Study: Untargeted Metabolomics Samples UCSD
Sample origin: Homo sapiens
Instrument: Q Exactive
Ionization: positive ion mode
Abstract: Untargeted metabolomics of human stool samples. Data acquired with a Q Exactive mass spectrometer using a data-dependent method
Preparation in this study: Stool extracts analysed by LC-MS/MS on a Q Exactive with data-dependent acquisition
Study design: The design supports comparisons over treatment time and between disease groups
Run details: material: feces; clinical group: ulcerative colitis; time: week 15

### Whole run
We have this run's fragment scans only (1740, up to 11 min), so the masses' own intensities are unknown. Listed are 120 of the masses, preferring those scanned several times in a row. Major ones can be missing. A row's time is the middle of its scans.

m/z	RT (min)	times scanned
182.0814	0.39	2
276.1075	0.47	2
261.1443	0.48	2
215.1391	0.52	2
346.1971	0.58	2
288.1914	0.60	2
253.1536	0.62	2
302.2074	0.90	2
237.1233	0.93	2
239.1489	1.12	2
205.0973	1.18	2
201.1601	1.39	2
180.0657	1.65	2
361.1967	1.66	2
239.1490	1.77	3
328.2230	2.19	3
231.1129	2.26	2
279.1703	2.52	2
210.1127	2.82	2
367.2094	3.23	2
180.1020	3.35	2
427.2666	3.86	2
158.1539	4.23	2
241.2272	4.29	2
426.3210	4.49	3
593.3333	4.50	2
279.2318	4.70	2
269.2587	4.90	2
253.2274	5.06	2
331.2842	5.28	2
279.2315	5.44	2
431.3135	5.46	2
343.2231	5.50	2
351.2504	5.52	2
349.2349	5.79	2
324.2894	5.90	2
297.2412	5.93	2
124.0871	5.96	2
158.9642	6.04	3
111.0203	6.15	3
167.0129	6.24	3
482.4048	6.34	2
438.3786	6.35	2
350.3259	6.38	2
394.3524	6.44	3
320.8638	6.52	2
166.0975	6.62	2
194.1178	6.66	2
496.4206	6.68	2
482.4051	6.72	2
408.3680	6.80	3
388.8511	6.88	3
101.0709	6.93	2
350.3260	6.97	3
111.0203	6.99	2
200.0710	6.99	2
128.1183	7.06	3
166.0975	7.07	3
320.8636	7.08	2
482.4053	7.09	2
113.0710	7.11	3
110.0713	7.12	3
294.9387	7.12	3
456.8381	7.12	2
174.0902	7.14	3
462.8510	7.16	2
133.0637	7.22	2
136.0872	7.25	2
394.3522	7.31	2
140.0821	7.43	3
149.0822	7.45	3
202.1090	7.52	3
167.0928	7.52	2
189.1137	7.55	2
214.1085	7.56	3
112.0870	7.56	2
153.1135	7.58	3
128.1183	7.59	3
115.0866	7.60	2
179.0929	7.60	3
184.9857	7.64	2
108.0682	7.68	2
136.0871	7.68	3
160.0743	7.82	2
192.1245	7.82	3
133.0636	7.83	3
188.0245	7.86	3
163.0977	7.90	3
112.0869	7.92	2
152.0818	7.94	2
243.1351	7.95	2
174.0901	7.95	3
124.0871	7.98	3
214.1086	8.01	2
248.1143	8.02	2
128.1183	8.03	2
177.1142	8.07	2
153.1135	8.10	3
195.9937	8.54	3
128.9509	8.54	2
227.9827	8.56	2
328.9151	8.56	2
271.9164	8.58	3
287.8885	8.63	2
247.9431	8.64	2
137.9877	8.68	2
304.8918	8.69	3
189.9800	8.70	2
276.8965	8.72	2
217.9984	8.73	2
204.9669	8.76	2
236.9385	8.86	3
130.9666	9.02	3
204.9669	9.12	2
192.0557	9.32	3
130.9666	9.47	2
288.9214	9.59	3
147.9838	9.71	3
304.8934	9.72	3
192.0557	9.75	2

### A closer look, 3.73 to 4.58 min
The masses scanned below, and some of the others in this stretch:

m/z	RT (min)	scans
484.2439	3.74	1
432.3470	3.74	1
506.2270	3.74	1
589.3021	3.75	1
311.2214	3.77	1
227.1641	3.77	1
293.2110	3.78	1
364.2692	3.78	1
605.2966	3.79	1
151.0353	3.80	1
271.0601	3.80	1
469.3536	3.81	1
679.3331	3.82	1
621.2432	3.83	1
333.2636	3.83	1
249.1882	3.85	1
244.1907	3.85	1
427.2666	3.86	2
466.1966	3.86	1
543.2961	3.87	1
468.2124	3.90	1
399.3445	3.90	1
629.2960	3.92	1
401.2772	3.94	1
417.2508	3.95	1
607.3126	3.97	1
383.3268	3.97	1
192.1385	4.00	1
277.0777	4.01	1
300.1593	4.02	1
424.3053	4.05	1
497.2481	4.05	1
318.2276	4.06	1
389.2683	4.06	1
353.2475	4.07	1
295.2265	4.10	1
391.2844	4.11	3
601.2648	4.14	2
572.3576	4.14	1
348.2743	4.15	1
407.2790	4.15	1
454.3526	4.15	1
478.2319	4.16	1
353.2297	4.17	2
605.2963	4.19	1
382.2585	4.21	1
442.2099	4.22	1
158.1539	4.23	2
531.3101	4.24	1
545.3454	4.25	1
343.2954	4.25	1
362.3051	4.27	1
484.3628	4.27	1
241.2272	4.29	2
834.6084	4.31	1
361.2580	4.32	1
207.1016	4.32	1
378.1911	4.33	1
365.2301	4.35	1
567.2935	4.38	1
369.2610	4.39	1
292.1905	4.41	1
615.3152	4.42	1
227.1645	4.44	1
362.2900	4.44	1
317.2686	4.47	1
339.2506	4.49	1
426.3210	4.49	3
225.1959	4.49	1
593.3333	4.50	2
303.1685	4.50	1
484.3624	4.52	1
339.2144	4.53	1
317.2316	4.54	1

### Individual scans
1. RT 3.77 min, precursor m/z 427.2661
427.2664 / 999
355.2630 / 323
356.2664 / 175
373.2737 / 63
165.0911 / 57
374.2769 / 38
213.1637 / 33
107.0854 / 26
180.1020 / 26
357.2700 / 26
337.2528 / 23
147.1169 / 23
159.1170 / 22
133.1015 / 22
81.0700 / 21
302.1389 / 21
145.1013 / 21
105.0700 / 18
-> The ion is C21H40NaO7+. This ion alone may not settle the call.

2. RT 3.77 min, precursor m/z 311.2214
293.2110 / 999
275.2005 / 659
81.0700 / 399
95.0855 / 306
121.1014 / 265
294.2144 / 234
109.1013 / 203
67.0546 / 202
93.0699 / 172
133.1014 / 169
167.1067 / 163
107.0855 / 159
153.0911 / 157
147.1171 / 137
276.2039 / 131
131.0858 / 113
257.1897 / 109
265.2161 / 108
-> The ion is C18H31O4+. Estimated probability 1.00. Class: Fatty Acyls.
Assigned peaks:
67.0546: C5H7+
81.0700: C6H9+
93.0699: C7H9+
95.0855: C7H11+
107.0855: C8H11+
109.1013: C8H13+
121.1014: C9H13+
131.0858: C10H11+
133.1014: C10H13+
147.1171: C11H15+
153.0911: C9H13O2+
167.1067: C10H15O2+
257.1897: C18H25O+
265.2161: C17H29O2+
275.2005: C18H27O2+
293.2110: C18H29O3+

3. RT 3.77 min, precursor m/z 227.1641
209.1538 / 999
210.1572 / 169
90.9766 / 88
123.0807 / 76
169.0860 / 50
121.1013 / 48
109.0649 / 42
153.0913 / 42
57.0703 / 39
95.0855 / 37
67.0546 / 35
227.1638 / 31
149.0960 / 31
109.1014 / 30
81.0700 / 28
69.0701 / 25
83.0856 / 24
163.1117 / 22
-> The ion is C13H23O3+. Estimated probability 1.00.
Assigned peaks:
109.0649: C7H9O+
121.1013: C9H13+
123.0807: C8H11O+
153.0913: C9H13O2+
169.0860: C9H13O3+
209.1538: C13H21O2+
227.1638: C13H23O3+ (precursor)

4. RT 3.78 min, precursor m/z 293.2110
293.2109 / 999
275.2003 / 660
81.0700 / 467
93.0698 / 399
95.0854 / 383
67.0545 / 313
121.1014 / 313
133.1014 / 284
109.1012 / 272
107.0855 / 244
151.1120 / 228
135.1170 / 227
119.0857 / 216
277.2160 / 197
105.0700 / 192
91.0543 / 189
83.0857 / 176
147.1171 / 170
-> The ion is C18H29O3+. Estimated probability 1.00. Class: Fatty Acyls.
Assigned peaks:
67.0545: C5H7+
81.0700: C6H9+
83.0857: C6H11+
91.0543: C7H7+
93.0698: C7H9+
95.0854: C7H11+
105.0700: C8H9+
107.0855: C8H11+
109.1012: C8H13+
119.0857: C9H11+
121.1014: C9H13+
133.1014: C10H13+
135.1170: C10H15+
147.1171: C11H15+
151.1120: C10H15O+
275.2003: C18H27O2+
293.2109: C18H29O3+ (precursor)

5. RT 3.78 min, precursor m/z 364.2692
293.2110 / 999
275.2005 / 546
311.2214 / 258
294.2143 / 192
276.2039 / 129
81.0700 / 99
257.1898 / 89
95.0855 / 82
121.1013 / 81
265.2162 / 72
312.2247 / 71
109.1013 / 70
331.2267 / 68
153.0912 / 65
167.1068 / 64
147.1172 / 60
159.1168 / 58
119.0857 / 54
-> C18H38NO6+; most likely C18H34O6 as [M+NH4]+. No structure assigned. Estimated probability 0.96. Class: Fatty Acyls.
Ranked candidates for C18H34O6 [M+NH4]+:
Phloionic acid, O=C(O)CCCCCCCC(O)C(O)CCCCCCCC(=O)O (0.46)
something else (0.54)
Assigned peaks:
81.0700: C6H9+
95.0855: C7H11+
109.1013: C8H13+
119.0857: C9H11+
121.1013: C9H13+
147.1172: C11H15+
153.0912: C9H13O2+
159.1168: C12H15+
167.1068: C10H15O2+
265.2162: C17H29O2+
275.2005: C18H27O2+
293.2110: C18H29O3+
311.2214: C18H31O4+

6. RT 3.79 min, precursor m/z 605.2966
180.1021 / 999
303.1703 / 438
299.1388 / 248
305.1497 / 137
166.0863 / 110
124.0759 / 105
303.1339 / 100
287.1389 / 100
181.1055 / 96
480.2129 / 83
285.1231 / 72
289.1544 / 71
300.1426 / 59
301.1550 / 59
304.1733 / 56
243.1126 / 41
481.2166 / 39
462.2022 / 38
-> C33H41N4O7+; most likely C33H40N4O7 as [M+H]+. No structure assigned. Estimated probability 0.86. Class: Tetrapyrroles and derivatives.
Assigned peaks:
124.0759: C7H10NO+
166.0863: C9H12NO2+
180.1021: C10H14NO2+
243.1126: C14H15N2O2+
285.1231: C16H17N2O3+
287.1389: C16H19N2O3+
289.1544: C16H21N2O3+
299.1388: C17H19N2O3+
301.1550: C17H21N2O3+
303.1339: C16H19N2O4+
303.1703: C17H23N2O3+
305.1497: C16H21N2O4+
480.2129: C26H30N3O6+

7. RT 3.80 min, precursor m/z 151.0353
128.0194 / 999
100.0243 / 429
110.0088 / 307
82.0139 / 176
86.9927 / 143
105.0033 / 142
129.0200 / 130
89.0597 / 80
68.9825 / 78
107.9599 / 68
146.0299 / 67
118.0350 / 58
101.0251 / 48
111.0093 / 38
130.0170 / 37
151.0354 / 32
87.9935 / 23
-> Likely magnesium adduct ion: MgC5H7N2O2+. Estimated probability 0.79.

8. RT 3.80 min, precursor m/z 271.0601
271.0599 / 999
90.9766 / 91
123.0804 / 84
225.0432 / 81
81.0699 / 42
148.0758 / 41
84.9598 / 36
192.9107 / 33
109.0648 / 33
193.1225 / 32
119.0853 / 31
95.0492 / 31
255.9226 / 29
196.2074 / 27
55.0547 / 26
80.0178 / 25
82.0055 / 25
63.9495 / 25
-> Best ion formula, uncertain: C15H11O5+. A better scan would help confirm this.

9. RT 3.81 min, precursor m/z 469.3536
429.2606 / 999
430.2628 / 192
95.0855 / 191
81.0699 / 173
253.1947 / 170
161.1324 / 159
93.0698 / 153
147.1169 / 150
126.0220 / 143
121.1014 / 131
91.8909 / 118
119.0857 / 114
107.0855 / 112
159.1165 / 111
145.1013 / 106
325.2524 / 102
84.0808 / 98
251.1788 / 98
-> C27H49O6+; most likely C27H48O6 as [M+H]+. No structure assigned. Estimated probability 0.76. Class: Steroids and steroid derivatives. A better scan would help confirm this.
Assigned peaks:
81.0699: C6H9+
93.0698: C7H9+
95.0855: C7H11+
107.0855: C8H11+
119.0857: C9H11+
121.1014: C9H13+
145.1013: C11H13+
147.1169: C11H15+
159.1165: C12H15+
161.1324: C12H17+
251.1788: C19H23+
253.1947: C19H25+

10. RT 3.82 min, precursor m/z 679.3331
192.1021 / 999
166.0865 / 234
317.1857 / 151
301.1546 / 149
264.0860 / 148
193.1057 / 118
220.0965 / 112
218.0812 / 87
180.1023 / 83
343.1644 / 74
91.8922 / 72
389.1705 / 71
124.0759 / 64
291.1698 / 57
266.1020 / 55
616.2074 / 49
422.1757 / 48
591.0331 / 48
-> Fragments with one fitting formula: 166.0865 C9H12NO2+, 124.0759 C7H10NO+.

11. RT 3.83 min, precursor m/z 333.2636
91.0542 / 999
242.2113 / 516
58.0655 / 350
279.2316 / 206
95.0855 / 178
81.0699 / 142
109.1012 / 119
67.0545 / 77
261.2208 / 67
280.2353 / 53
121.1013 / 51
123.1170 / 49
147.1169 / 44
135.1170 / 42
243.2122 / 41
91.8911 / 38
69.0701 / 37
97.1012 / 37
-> Best ion formula, uncertain: C18H37O5+. Estimated probability 0.61.
Assigned peaks:
67.0545: C5H7+
81.0699: C6H9+
91.0542: C7H7+
95.0855: C7H11+
109.1012: C8H13+
121.1013: C9H13+
123.1170: C9H15+
135.1170: C10H15+
147.1169: C11H15+
261.2208: C18H29O+
279.2316: C18H31O2+

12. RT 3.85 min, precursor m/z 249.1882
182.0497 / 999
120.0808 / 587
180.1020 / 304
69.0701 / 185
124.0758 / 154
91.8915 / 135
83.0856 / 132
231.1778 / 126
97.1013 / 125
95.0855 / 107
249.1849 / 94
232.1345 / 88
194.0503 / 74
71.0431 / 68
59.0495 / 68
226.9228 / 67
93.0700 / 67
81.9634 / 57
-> Neutral losses: H2O to 231.1778. Fragments with one fitting formula: 59.0495 C3H7O+.

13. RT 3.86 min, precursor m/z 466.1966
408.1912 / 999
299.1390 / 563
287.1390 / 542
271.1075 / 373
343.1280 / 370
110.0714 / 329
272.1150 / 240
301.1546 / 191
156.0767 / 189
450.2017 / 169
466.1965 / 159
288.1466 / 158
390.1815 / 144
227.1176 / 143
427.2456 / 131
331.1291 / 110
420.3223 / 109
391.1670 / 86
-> Best ion formula, uncertain: C25H28N3O6+. Estimated probability 0.70.
Ranked candidates for C25H27N3O6 [M+H]+:
Uroerythrin, C=CC1=C(C)C(=O)N=C1C=c1[nH]c(=Cc2[nH]c(O)c(C)c2CCC(=O)O)c(CCC(=O)O)c1C (0.24)
C=CC1=C(C)C(=Cc2[nH]c(C=C3NC(=O)C(C)=C3CCC(=O)O)c(CCC(=O)O)c2C)NC1=O (0.18)
something else (0.58)
Assigned peaks:
110.0714: C5H8N3+
156.0767: C6H10N3O2+
227.1176: C14H15N2O+
271.1075: C15H15N2O3+
272.1150: C15H16N2O3+•
287.1390: C16H19N2O3+
288.1466: C16H20N2O3+•
299.1390: C17H19N2O3+
301.1546: C17H21N2O3+
331.1291: C17H19N2O5+
343.1280: C18H19N2O5+
390.1815: C23H24N3O3+
408.1912: C23H26N3O4+
466.1965: C25H28N3O6+ (precursor)

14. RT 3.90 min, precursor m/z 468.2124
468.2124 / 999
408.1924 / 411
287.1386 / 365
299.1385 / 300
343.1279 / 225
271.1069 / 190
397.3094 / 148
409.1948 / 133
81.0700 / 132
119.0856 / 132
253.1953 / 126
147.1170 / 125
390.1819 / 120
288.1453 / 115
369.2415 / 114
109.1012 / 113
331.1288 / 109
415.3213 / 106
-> C25H30N3O6+; most likely C25H29N3O6 as [M+H]+. No structure assigned. Estimated probability 0.94. Class: Tetrapyrroles and derivatives.
Assigned peaks:
81.0700: C6H9+
109.1012: C8H13+
119.0856: C9H11+
147.1170: C11H15+
253.1953: C19H25+
271.1069: C15H15N2O3+
287.1386: C16H19N2O3+
288.1453: C13H22NO6+
299.1385: C17H19N2O3+
331.1288: C17H19N2O5+
343.1279: C18H19N2O5+
390.1819: C23H24N3O3+
408.1924: C23H26N3O4+
468.2124: C25H30N3O6+ (precursor)

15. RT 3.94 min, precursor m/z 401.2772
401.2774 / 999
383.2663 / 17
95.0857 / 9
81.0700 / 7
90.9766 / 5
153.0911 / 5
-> The ion is C22H38N2NaO3+. Estimated probability 0.94.
Ranked candidates for C22H38N2O3 [M+Na]+:
CC(=O)NC1CCC2(C)CCC(C(C)C(=O)N3CCCCC3)C(O)C2C1C (0.19)
CC(C)NC(=O)C(C)C1CCC2(C)CCC(NC(=O)C3CC3)C(C)C2C1O (0.12)
CC1(C)CC2(CC(C)(C)N1)OC1(C=CCC(O)CCCCCCC1)NC2=O (in silico) (0.09)
something else (0.60)
Assigned peaks:
81.0700: C6H9+
95.0857: C7H11+
153.0911: C9H13O2+
383.2663: C22H36N2NaO2+
401.2774: C22H38N2NaO3+ (precursor)

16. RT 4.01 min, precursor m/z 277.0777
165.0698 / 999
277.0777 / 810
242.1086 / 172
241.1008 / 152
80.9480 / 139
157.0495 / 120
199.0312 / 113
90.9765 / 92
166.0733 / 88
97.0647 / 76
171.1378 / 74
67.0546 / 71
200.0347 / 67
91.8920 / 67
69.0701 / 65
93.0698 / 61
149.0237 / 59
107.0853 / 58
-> The ion is C19H14Cl+. Estimated probability 0.98.
Assigned peaks:
67.0546: C5H7+
93.0698: C7H9+
165.0698: C13H9+
199.0312: C13H8Cl+
241.1008: C19H13+
242.1086: C19H14+•
277.0777: C19H14Cl+ (precursor)

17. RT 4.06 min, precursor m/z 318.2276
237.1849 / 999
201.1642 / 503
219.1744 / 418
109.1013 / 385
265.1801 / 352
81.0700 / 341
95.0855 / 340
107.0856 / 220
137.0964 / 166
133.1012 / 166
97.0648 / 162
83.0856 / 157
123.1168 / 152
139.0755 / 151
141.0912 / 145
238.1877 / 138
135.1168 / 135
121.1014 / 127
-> C16H32NO5+; most likely C16H28O5 as [M+NH4]+. No structure assigned. Estimated probability 0.96.
Assigned peaks:
81.0700: C6H9+
83.0856: C6H11+
95.0855: C7H11+
97.0648: C6H9O+
107.0856: C8H11+
109.1013: C8H13+
121.1014: C9H13+
123.1168: C9H15+
133.1012: C10H13+
135.1168: C10H15+
137.0964: C9H13O+
139.0755: C8H11O2+
141.0912: C8H13O2+
201.1642: C15H21+
219.1744: C15H23O+
237.1849: C15H25O2+
265.1801: C16H25O3+

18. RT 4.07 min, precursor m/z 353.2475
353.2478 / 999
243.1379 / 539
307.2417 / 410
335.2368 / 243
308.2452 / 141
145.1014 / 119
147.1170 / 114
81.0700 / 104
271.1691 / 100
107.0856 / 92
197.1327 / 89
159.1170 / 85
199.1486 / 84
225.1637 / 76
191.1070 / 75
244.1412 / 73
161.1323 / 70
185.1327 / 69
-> The ion is C24H33O2+. Estimated probability 1.00. Class: Steroids and steroid derivatives.
Assigned peaks:
81.0700: C6H9+
107.0856: C8H11+
145.1014: C11H13+
147.1170: C11H15+
159.1170: C12H15+
161.1323: C12H17+
185.1327: C14H17+
191.1070: C12H15O2+
197.1327: C15H17+
199.1486: C15H19+
225.1637: C17H21+
243.1379: C16H19O2+
271.1691: C18H23O2+
307.2417: C23H31+
335.2368: C24H31O+
353.2478: C24H33O2+ (precursor)

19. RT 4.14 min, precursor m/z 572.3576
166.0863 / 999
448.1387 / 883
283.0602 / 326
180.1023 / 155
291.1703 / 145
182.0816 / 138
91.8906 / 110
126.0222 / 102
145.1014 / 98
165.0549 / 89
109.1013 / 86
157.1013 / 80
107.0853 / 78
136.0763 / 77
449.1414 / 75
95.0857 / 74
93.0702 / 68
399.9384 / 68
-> Best ion formula, uncertain: C33H50NO7+. Estimated probability 0.57.
Assigned peaks:
93.0702: C7H9+
95.0857: C7H11+
107.0853: C8H11+
109.1013: C8H13+
136.0763: C8H10NO+
145.1014: C11H13+
157.1013: C12H13+
165.0549: C9H9O3+
166.0863: C9H12NO2+
180.1023: C10H14NO2+
182.0816: C9H12NO3+
283.0602: C16H11O5+

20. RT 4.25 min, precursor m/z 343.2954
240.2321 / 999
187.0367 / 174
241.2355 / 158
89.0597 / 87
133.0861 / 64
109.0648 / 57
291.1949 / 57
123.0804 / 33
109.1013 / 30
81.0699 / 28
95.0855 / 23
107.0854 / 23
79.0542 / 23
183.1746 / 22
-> The ion is C19H39N2O3+. Estimated probability 1.00. Class: Carboxylic acids and derivatives.
Assigned peaks:
109.0648: C7H9O+
240.2321: C15H30NO+

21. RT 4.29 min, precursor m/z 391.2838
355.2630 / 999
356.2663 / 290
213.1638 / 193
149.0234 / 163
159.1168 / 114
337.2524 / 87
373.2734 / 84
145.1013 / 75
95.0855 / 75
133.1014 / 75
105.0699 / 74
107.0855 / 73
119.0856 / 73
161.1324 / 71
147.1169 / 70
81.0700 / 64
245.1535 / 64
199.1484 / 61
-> Level 2: cholic acid | C24H40O5 | [M+H-H2O]+ | CC(CCC(=O)O)C1CCC2C3C(O)CC4CC(O)CCC4(C)C3CC(O)C12C Ambiguous: 1beta,3alpha,7alpha-Trihydroxy-5beta-cholan-24-oic Acid (CC(CCC(=O)O)C1CCC2C3C(O)CC4CC(O)CC(O)C4(C)C3CCC12C) fits too. Belongs to Lipids and lipid-like molecules / Steroids and steroid derivatives.
Assigned peaks:
95.0855: C7H11+
105.0699: C8H9+
107.0855: C8H11+
119.0856: C9H11+
133.1014: C10H13+
145.1013: C11H13+
147.1169: C11H15+
159.1168: C12H15+
161.1324: C12H17+
199.1484: C15H19+
213.1638: C16H21+
245.1535: C16H21O2+
337.2524: C24H33O+
355.2630: C24H35O2+

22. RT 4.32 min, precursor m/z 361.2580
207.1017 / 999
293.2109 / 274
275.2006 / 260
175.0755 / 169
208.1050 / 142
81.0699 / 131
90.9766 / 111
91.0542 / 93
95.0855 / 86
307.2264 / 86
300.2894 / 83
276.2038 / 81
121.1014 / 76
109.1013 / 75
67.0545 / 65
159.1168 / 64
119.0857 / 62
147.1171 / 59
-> Fragments with one fitting formula: 159.1168 C12H15+, 147.1171 C11H15+, 121.1014 C9H13+, 119.0857 C9H11+, 109.1013 C8H13+, 95.0855 C7H11+, 91.0542 C7H7+, 81.0699 C6H9+, 67.0545 C5H7+. Candidate ion formulas, none certain: C19H37O6+, score 0.14.

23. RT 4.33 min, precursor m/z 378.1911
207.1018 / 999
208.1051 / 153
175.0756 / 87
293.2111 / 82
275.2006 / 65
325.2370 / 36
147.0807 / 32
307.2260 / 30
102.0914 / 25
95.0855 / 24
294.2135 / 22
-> C20H28NO6+; most likely C20H24O6 as [M+NH4]+. No structure assigned. Estimated probability 0.73.
Ranked candidates for C20H24O6 [M+NH4]+:
COc1cc(C2CC(C)c3cc(OC)c(O)c(OC)c32)cc(OC)c1O (0.17)
COc1cc(C=CC(C)c2cc(OC)c(O)c(OC)c2)cc(OC)c1O (0.09)
COc1cc(C2CCCc3cc(OC)c(O)c(OC)c32)cc(OC)c1O (in silico) (0.03)
something else (0.71)
Assigned peaks:
175.0756: C11H11O2+
207.1018: C12H15O3+
275.2006: C18H27O2+

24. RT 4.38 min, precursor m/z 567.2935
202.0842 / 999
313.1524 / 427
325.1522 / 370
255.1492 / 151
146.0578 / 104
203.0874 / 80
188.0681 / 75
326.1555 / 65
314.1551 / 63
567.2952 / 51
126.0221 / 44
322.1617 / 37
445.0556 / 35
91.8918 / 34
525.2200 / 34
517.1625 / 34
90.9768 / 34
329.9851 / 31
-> Best ion formula, uncertain: C32H40N4NaO4+. This ion alone may not settle the call. Estimated probability 0.70.
Assigned peaks:
146.0578: C7H9NNaO+
188.0681: C9H11NNaO2+
202.0842: C10H13NNaO2+
255.1492: C16H19N2O+
313.1524: C16H22N2NaO3+
325.1522: C17H22N2NaO3+
567.2952: C32H40N4NaO4+ (precursor)

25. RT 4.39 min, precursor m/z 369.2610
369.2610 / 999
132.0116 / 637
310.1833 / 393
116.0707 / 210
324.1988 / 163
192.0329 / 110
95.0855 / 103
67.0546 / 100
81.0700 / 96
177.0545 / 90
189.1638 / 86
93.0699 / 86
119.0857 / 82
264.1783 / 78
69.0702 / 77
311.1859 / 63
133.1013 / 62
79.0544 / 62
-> Fragments with one fitting formula: 133.1013 C10H13+, 119.0857 C9H11+, 116.0707 C5H10NO2+, 95.0855 C7H11+, 93.0699 C7H9+, 81.0700 C6H9+, 79.0544 C6H7+, 69.0702 C5H9+, 67.0546 C5H7+.

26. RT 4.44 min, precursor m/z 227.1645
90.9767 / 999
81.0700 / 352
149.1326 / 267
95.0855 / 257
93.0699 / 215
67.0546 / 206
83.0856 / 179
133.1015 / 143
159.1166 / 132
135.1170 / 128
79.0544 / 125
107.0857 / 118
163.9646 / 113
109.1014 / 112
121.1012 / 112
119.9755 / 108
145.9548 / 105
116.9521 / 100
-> C13H23O3+; most likely C13H22O3 as [M+H]+. No structure assigned. Estimated probability 0.84.
Assigned peaks:
67.0546: C5H7+
79.0544: C6H7+
81.0700: C6H9+
83.0856: C6H11+
93.0699: C7H9+
95.0855: C7H11+
107.0857: C8H11+
109.1014: C8H13+
121.1012: C9H13+
133.1015: C10H13+
135.1170: C10H15+
149.1326: C11H17+
159.1166: C12H15+

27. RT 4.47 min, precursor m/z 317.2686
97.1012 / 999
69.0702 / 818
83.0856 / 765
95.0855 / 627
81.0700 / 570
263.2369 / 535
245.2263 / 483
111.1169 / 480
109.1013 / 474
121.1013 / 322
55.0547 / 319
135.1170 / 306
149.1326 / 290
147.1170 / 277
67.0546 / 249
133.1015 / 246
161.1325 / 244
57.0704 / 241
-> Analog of FA 18:1;O2; mass difference +2.0157, +H2. 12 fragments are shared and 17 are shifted. Ion C18H37O4+, neutral C18H36O4. The scaffold is a hypothesis.
Assigned peaks:
55.0547: C4H7+
57.0704: C4H9+
67.0546: C5H7+
69.0702: C5H9+
81.0700: C6H9+
83.0856: C6H11+
95.0855: C7H11+
97.1012: C7H13+
109.1013: C8H13+
111.1169: C8H15+
121.1013: C9H13+
133.1015: C10H13+
135.1170: C10H15+
147.1170: C11H15+
149.1326: C11H17+
161.1325: C12H17+
263.2369: C18H31O+

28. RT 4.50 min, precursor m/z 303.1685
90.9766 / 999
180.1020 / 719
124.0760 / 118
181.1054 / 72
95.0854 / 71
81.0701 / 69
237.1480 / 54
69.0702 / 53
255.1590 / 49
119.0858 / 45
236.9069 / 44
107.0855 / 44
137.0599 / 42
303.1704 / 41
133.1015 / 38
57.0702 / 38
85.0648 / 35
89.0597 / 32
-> Fragments with one fitting formula: 124.0760 C7H10NO+, 95.0854 C7H11+, 81.0701 C6H9+, 69.0702 C5H9+.

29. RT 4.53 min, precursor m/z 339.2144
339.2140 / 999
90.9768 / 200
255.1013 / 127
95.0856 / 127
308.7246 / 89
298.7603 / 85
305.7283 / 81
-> Best ion formula, uncertain: C17H32NaO5+. This ion alone may not settle the call.

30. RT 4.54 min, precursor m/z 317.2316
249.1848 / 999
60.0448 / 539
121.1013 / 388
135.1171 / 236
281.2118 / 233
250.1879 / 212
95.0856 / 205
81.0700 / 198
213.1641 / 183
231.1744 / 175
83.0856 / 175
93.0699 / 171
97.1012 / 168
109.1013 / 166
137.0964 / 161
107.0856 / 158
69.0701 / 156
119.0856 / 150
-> C17H33O5+; most likely C17H32O5 as [M+H]+. No structure assigned. Estimated probability 0.75.
Assigned peaks:
69.0701: C5H9+
81.0700: C6H9+
83.0856: C6H11+
93.0699: C7H9+
95.0856: C7H11+
97.1012: C7H13+
107.0856: C8H11+
109.1013: C8H13+
119.0856: C9H11+
121.1013: C9H13+
135.1171: C10H15+
137.0964: C9H13O+
213.1641: C16H21+
231.1744: C16H23O+
249.1848: C16H25O2+
281.2118: C17H29O3+

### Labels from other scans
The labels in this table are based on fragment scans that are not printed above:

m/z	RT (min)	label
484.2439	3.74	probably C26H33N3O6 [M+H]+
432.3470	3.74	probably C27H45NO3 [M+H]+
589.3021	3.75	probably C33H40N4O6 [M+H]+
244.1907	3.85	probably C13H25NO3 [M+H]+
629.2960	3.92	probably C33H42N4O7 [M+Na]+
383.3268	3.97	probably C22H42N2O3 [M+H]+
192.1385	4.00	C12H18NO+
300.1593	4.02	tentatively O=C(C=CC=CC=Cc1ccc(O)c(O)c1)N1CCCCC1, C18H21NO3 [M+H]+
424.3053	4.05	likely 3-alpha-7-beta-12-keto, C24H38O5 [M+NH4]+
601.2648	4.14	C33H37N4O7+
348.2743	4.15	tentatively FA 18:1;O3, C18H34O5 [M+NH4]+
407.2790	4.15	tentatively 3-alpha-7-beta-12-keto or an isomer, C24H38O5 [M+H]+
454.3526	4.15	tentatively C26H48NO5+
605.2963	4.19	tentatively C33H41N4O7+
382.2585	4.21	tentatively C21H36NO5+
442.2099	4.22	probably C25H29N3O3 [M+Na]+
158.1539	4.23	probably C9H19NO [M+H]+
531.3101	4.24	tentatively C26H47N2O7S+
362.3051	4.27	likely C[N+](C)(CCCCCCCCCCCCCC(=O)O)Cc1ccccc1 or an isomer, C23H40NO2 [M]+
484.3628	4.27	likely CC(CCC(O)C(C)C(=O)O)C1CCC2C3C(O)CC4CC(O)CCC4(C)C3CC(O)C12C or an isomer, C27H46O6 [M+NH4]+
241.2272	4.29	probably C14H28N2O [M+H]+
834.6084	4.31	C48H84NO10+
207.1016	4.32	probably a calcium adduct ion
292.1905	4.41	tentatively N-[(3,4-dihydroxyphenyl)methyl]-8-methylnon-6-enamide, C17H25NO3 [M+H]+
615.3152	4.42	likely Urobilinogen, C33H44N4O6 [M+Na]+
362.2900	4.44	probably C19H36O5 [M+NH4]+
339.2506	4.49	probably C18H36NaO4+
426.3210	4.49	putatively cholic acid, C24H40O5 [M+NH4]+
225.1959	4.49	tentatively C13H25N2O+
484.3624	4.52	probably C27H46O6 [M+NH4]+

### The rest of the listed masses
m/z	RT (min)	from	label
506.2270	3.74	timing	probably [M+Na]+ of the molecule that gives 484.2439 (C26H33N3O6)
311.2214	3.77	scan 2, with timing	probably [M+H-2H2O]+ of the molecule that gives 364.2692 (C18H34O6)
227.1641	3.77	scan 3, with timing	probably [M+H-NH3]+ of the molecule that gives 244.1907 (C13H25NO3)
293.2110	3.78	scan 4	C18H29O3+
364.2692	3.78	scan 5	probably C18H34O6 [M+NH4]+
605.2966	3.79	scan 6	probably C33H40N4O7 [M+H]+
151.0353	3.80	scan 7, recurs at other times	probably a magnesium adduct ion (perhaps background, or a peak's tail)
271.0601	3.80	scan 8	tentatively C15H11O5+
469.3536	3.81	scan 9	probably C27H48O6 [M+H]+
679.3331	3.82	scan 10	unassigned
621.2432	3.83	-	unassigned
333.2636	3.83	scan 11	tentatively C18H37O5+
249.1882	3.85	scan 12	unassigned
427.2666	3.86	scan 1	probably C21H40NaO7+
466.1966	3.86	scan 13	tentatively C25H28N3O6+
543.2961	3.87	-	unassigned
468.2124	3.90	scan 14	probably C25H29N3O6 [M+H]+
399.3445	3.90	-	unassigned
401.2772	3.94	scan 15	C22H38N2NaO3+
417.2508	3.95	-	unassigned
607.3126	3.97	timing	probably [M+H]+ of the molecule that gives 629.2960 (C33H42N4O7)
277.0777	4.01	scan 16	C19H14Cl+
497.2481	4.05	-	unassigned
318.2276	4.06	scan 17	probably C16H28O5 [M+NH4]+
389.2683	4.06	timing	probably [M+H-H2O]+ of the molecule that gives 424.3053 (likely 3-alpha-7-beta-12-keto)
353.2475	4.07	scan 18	C24H33O2+
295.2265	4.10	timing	probably [M+H-2H2O]+ of the molecule that gives 348.2743 (tentatively FA 18:1;O3)
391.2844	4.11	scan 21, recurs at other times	putatively cholic acid or an isomer, C24H40O5 [M+H-H2O]+ (perhaps background, or a peak's tail)
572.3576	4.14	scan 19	tentatively C33H50NO7+
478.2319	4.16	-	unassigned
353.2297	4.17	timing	probably [M+Na]+ of the molecule that gives 348.2743 (tentatively FA 18:1;O3)
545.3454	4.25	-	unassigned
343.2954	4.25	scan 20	C19H39N2O3+
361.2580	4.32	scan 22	unassigned
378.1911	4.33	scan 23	probably C20H24O6 [M+NH4]+
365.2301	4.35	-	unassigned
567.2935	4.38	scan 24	tentatively C32H40N4NaO4+
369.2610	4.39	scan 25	unassigned
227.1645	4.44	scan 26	probably C13H22O3 [M+H]+
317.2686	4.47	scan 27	C18H37O4+
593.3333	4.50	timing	probably [M+H]+ of the molecule that gives 615.3152 (likely Urobilinogen)
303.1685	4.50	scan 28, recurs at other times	unassigned (perhaps background, or a peak's tail)
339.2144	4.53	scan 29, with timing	probably [M+Na]+ of the molecule that gives 317.2316 (C17H32O5)
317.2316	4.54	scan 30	probably C17H32O5 [M+H]+

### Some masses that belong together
- At 3.74 min, 2 masses probably come from one molecule, C26H33N3O6: 484.2439 [M+H]+ and 506.2270 [M+Na]+.
- At 3.78 min, 2 masses probably come from one molecule, C18H34O6: 364.2692 [M+NH4]+ and 311.2214 [M+H-2H2O]+.
- At 3.85 min, 2 masses probably come from one molecule, C13H25NO3: 244.1907 [M+H]+ and 227.1641 [M+H-NH3]+.
- At 3.92 min, 2 masses probably come from one molecule, C33H42N4O7: 629.2960 [M+Na]+ and 607.3126 [M+H]+.
- At 4.05 min, 2 masses probably come from one molecule, likely 3-alpha-7-beta-12-keto (C24H38O5): 424.3053 [M+NH4]+ and 389.2683 [M+H-H2O]+.
- At 4.15 min, 3 masses probably come from one molecule, tentatively FA 18:1;O3 (C18H34O5): 348.2743 [M+NH4]+, 353.2297 [M+Na]+ and 295.2265 [M+H-2H2O]+.
- At 4.42 min, 2 masses probably come from one molecule, likely Urobilinogen (C33H44N4O6): 615.3152 [M+Na]+ and 593.3333 [M+H]+.
- At 4.54 min, 2 masses probably come from one molecule, C17H32O5: 317.2316 [M+H]+ and 339.2144 [M+Na]+.